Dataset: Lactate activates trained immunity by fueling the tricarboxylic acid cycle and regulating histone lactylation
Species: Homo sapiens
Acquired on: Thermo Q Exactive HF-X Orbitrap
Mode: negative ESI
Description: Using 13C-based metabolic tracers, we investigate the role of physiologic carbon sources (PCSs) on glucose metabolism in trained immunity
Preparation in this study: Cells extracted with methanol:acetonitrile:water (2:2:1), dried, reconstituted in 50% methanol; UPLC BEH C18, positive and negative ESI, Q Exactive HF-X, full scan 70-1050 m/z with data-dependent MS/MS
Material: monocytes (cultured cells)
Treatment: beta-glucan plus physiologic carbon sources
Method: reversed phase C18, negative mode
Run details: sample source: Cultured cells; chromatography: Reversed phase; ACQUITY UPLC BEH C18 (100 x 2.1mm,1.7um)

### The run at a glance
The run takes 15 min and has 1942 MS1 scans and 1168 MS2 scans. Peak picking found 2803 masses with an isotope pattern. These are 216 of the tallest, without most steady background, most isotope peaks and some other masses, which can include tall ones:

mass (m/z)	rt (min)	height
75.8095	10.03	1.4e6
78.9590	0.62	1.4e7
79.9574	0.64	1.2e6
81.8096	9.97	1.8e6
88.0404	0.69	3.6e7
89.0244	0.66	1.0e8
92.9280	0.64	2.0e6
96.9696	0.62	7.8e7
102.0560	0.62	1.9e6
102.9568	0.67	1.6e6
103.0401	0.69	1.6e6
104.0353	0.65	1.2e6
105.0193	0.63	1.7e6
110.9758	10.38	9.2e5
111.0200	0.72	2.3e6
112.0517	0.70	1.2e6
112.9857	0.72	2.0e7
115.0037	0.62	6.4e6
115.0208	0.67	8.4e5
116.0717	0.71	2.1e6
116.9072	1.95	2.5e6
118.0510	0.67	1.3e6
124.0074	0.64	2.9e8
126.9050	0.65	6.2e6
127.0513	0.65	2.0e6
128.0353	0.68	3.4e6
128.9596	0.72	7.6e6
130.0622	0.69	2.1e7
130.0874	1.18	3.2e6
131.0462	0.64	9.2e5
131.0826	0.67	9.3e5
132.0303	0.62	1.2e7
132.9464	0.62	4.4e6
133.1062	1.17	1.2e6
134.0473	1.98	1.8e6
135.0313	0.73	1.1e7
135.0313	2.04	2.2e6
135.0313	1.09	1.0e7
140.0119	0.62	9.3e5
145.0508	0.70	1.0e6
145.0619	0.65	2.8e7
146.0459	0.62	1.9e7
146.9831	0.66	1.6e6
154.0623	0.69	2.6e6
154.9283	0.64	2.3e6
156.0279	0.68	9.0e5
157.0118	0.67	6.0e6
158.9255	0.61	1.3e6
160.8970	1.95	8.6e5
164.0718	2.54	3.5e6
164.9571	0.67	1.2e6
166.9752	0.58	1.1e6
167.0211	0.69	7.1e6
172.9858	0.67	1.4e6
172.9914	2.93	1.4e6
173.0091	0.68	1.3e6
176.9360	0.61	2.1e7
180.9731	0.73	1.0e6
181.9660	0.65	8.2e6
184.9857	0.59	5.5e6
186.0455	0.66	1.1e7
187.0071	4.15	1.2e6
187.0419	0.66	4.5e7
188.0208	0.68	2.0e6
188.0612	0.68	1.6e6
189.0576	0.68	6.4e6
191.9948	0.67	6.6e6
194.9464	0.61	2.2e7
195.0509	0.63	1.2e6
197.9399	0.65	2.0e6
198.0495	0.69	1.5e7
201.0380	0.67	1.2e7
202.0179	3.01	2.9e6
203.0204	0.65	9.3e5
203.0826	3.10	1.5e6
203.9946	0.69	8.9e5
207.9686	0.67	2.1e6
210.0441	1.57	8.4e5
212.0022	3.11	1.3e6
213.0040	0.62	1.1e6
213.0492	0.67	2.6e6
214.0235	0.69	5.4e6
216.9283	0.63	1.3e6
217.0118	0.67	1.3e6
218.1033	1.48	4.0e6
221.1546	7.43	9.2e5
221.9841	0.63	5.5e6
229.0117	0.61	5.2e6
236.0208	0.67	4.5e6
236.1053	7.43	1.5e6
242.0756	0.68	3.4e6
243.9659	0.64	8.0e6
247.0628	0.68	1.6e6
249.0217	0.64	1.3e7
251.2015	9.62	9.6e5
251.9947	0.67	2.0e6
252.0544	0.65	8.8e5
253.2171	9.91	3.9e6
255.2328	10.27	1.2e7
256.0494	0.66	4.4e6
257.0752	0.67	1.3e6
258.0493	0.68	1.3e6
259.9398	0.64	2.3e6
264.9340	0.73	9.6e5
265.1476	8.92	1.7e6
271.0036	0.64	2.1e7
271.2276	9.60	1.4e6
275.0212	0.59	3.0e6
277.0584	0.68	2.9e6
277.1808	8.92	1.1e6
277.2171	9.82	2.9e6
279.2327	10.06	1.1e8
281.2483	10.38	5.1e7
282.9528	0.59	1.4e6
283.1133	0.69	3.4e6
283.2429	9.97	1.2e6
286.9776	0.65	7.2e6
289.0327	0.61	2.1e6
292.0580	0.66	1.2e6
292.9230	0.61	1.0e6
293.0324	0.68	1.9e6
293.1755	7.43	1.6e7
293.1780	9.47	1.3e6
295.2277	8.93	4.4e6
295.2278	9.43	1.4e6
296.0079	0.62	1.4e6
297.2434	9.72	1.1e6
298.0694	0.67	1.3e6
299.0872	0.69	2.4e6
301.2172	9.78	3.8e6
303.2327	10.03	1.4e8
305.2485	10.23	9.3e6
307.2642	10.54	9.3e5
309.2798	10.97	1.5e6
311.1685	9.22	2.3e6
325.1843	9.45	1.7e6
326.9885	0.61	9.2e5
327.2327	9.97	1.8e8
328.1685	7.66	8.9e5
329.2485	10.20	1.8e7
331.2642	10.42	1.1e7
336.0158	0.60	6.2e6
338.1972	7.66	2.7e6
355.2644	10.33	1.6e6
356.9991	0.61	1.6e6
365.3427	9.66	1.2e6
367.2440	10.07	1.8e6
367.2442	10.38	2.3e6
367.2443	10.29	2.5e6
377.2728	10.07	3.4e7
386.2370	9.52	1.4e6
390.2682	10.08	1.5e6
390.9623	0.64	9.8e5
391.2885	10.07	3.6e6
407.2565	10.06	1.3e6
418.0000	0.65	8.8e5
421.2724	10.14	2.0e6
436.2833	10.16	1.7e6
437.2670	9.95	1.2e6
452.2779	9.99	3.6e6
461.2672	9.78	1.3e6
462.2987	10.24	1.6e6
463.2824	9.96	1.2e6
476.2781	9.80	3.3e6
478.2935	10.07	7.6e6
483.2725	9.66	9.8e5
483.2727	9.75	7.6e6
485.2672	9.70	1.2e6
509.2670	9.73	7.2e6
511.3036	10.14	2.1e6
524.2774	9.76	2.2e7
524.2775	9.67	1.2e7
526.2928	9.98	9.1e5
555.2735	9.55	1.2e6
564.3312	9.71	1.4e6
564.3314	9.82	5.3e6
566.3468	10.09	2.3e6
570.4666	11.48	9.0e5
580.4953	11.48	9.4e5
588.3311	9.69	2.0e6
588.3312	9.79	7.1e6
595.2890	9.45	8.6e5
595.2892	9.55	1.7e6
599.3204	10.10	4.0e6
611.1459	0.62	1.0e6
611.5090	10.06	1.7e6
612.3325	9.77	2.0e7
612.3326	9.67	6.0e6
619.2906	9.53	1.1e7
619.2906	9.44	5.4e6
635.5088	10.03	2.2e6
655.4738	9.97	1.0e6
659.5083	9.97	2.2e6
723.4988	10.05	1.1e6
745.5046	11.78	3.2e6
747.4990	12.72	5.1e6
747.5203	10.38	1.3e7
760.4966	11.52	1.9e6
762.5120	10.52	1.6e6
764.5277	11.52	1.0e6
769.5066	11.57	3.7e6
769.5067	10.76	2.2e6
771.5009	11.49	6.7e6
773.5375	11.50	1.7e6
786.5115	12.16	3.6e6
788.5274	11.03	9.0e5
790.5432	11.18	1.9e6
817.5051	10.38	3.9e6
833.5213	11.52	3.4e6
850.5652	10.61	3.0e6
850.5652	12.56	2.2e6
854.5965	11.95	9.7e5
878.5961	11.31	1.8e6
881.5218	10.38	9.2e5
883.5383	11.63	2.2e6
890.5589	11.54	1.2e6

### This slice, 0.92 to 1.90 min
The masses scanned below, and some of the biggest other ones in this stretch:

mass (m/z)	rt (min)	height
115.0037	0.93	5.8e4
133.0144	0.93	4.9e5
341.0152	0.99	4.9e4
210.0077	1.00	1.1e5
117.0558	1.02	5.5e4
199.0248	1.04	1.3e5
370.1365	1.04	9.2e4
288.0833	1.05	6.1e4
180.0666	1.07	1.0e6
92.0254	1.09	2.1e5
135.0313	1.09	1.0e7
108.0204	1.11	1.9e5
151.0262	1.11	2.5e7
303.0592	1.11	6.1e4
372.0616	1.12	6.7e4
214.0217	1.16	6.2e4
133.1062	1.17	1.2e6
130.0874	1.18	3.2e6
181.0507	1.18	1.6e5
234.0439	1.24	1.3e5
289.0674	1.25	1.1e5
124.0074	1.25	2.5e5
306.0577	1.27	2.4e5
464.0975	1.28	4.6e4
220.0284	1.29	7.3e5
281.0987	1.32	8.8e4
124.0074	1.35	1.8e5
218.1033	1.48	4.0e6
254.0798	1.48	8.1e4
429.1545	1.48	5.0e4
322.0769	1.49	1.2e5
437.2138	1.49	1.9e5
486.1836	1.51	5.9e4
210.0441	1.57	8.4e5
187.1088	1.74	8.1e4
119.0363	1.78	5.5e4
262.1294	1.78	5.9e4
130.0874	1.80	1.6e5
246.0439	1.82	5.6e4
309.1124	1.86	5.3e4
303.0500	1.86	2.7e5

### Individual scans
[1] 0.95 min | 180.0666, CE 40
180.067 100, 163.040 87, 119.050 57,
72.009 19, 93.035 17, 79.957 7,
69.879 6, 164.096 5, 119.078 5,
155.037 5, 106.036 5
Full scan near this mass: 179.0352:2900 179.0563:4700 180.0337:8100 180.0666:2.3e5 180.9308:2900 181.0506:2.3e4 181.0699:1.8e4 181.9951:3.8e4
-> [M-H]- of C9H11NO3, probably Tyrosine, NC(Cc1ccc(O)cc1)C(=O)O.
Fragment ions:
- 72.009 C2H2NO2-
- 93.035 C6H5O- (*c1ccc(O)cc1)
- 119.050 C8H7O- loss of CH3NO2
- 163.040 C9H7O3- loss of NH3
- 180.067 precursor
Possible structures for C9H11NO3 [M-H]- (probability):
- 0.88 Tyrosine, NC(Cc1ccc(O)cc1)C(=O)O
- 0.03 2-amino-3-(6-oxocyclohexa-2,4-dien-1-yl)propanoic acid, NC(CC1C=CC=CC1=O)C(=O)O
- 0.09 not listed

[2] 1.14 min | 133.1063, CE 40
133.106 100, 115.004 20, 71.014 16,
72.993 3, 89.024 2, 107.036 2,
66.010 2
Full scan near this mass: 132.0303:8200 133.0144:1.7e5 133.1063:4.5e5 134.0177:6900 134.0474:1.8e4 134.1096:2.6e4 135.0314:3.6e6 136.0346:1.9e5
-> Not annotated.

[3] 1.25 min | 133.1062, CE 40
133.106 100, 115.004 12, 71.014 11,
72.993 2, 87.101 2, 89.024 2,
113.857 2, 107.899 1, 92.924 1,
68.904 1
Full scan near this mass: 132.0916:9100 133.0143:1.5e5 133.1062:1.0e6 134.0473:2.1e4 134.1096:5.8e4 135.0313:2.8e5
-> Losses from the precursor: CH2O2 to 87.101.

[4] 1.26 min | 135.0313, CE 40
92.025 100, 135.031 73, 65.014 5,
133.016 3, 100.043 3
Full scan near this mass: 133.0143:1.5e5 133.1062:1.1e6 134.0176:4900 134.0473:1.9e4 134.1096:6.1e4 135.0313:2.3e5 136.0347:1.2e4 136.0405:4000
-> Composition C5H3N4O-; not identified further. Likely class: Imidazopyrimidines. A better scan would help confirm this.
Fragment ions:
- 65.014 C3HN2- loss of C2H2N2O
- 92.025 C4H2N3- loss of HNCO
- 135.031 precursor

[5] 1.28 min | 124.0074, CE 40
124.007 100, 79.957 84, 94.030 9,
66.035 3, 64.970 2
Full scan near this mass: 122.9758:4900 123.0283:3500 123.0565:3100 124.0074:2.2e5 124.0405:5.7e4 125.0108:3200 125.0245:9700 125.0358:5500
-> Likely Taurine, NCCS(=O)(=O)O or a close isomer (C2H7NO3S, [M-H]-). Likely class: Organic sulfonic acids and derivatives.
Possible structures for C2H7NO3S [M-H]- (probability):
- 0.46 Taurine, NCCS(=O)(=O)O
- 0.04 dimethylsulfamic acid, CN(C)S(=O)(=O)O
- 0.50 not listed

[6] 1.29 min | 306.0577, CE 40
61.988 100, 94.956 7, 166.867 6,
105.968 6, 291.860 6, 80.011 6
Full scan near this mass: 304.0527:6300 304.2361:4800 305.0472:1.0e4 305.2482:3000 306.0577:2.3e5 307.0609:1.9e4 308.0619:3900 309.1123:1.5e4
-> Tentative formulas, best first: C7H17NO10P- 0.18.

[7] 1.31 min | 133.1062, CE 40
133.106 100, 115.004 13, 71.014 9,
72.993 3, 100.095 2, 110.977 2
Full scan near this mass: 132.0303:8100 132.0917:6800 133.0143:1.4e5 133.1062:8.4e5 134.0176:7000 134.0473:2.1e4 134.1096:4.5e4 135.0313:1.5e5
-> Unknown.

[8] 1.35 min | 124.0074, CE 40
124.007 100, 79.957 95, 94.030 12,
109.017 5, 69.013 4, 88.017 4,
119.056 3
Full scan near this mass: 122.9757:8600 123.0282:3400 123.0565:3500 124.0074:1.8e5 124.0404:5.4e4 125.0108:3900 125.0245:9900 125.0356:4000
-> [M-H]- of C2H7NO3S, probably Taurine, NCCS(=O)(=O)O. A better scan would help confirm this.
Possible structures for C2H7NO3S [M-H]- (probability):
- 0.89 Taurine, NCCS(=O)(=O)O
- 0.11 not listed

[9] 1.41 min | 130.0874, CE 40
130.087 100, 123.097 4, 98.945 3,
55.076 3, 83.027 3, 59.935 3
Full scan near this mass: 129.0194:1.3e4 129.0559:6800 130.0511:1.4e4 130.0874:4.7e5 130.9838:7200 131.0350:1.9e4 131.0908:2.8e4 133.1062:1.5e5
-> Ion formula probably C6H12NO2-.

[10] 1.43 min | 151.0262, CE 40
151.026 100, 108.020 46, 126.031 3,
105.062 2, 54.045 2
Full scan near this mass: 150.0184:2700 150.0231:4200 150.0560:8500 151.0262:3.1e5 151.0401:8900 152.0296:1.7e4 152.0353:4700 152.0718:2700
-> Ion C5H3N4O2-, likely [M-H]- of C5H4N4O2; structure open. A better scan would help confirm this.
Fragment ions:
- 108.020 C4H2N3O- loss of HNCO
- 151.026 precursor
Possible structures for C5H4N4O2 [M-H]- (probability):
- 0.36 Oxypurinol, O=c1nc2[nH][nH]cc-2c(=O)[nH]1
- 0.64 not listed

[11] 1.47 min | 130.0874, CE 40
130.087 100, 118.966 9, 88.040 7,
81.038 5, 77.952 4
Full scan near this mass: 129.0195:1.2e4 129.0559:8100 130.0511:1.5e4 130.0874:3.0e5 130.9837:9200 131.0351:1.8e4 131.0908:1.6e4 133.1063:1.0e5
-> Ion formula probably C6H12NO2-.

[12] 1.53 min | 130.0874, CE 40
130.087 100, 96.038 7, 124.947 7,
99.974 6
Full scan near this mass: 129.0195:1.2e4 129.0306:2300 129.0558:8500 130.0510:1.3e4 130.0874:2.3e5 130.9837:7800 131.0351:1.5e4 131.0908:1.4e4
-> Ion formula probably C6H12NO2-.

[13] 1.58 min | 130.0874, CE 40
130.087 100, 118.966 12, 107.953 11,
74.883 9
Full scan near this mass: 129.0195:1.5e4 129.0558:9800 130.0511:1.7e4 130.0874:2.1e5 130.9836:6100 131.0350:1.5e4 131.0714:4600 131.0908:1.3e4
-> Ion formula probably C6H12NO2-.

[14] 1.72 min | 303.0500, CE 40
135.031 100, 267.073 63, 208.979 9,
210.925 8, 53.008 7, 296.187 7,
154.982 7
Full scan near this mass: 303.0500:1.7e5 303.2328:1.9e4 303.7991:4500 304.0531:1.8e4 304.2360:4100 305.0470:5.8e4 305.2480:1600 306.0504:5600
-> Ion formula probably C10H12ClN4O5-.
Fragment ions:
- 267.073 C10H11N4O5- loss of HCl

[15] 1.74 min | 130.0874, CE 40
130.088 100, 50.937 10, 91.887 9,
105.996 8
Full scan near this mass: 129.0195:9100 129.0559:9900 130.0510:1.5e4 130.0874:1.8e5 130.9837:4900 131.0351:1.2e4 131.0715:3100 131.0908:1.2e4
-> Ion formula probably C6H12NO2-.

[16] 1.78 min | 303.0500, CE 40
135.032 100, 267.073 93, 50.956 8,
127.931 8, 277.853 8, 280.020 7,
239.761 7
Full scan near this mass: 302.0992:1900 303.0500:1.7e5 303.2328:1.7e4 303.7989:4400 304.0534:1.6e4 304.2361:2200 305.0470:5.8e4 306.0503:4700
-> Ion formula probably C10H12ClN4O5-.
Fragment ions:
- 267.073 C10H11N4O5- loss of HCl

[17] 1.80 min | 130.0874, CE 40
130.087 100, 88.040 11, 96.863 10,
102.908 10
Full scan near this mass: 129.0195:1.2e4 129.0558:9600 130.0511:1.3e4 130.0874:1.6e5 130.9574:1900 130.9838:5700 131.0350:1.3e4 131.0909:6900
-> Ion formula probably C6H12NO2-.

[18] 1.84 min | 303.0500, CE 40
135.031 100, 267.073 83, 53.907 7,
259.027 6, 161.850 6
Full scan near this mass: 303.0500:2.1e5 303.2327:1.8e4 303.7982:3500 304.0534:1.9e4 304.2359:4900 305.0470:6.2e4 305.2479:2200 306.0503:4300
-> Ion formula probably C10H12ClN4O5-.
Fragment ions:
- 259.027 C8H8ClN4O4- loss of C2H4O
- 267.073 C10H11N4O5- loss of HCl

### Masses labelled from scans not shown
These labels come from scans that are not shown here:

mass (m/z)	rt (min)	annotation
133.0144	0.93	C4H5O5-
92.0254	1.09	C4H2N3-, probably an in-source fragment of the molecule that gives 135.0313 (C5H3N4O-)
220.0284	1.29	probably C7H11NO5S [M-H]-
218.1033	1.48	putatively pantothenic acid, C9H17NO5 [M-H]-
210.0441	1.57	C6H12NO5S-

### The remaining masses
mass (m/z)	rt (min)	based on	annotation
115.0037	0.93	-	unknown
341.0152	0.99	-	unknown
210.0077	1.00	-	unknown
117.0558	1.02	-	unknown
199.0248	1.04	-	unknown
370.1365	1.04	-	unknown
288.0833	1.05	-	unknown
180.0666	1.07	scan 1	likely Tyrosine, C9H11NO3 [M-H]-
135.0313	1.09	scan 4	probably C5H3N4O-
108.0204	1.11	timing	probably an in-source fragment of the molecule that gives 151.0262 (C5H4N4O2)
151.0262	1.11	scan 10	probably C5H4N4O2 [M-H]-
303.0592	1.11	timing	probably [2M-H]- of the molecule that gives 151.0262 (C5H4N4O2)
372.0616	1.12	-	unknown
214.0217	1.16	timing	probably [M+NO3]- of the molecule that gives 151.0262 (C5H4N4O2)
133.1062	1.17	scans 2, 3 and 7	unknown
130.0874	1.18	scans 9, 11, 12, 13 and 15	tentatively C6H12NO2-
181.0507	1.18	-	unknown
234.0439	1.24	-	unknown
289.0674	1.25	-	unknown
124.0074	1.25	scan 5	likely Taurine or an isomer, C2H7NO3S [M-H]-
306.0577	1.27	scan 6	unknown
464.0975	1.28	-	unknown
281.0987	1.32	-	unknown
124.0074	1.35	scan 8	likely Taurine, C2H7NO3S [M-H]-
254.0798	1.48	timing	probably [M+Cl]- of the molecule that gives 218.1033 (putatively pantothenic acid)
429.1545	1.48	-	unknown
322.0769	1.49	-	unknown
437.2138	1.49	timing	probably [2M-H]- of the molecule that gives 218.1033 (putatively pantothenic acid)
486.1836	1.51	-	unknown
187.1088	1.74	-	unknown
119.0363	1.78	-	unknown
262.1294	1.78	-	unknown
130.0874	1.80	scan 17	tentatively C6H12NO2-
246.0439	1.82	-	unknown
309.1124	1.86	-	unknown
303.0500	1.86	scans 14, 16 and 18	tentatively C10H12ClN4O5-

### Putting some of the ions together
- At 1.11 min, 4 masses probably come from one molecule, C5H4N4O2: 151.0262 [M-H]-, 214.0217 [M+NO3]-, 303.0592 [2M-H]- and 108.0204 fragment.
- At 1.48 min, 3 masses probably come from one molecule, putatively pantothenic acid (C9H17NO5): 218.1033 [M-H]-, 254.0798 [M+Cl]- and 437.2138 [2M-H]-.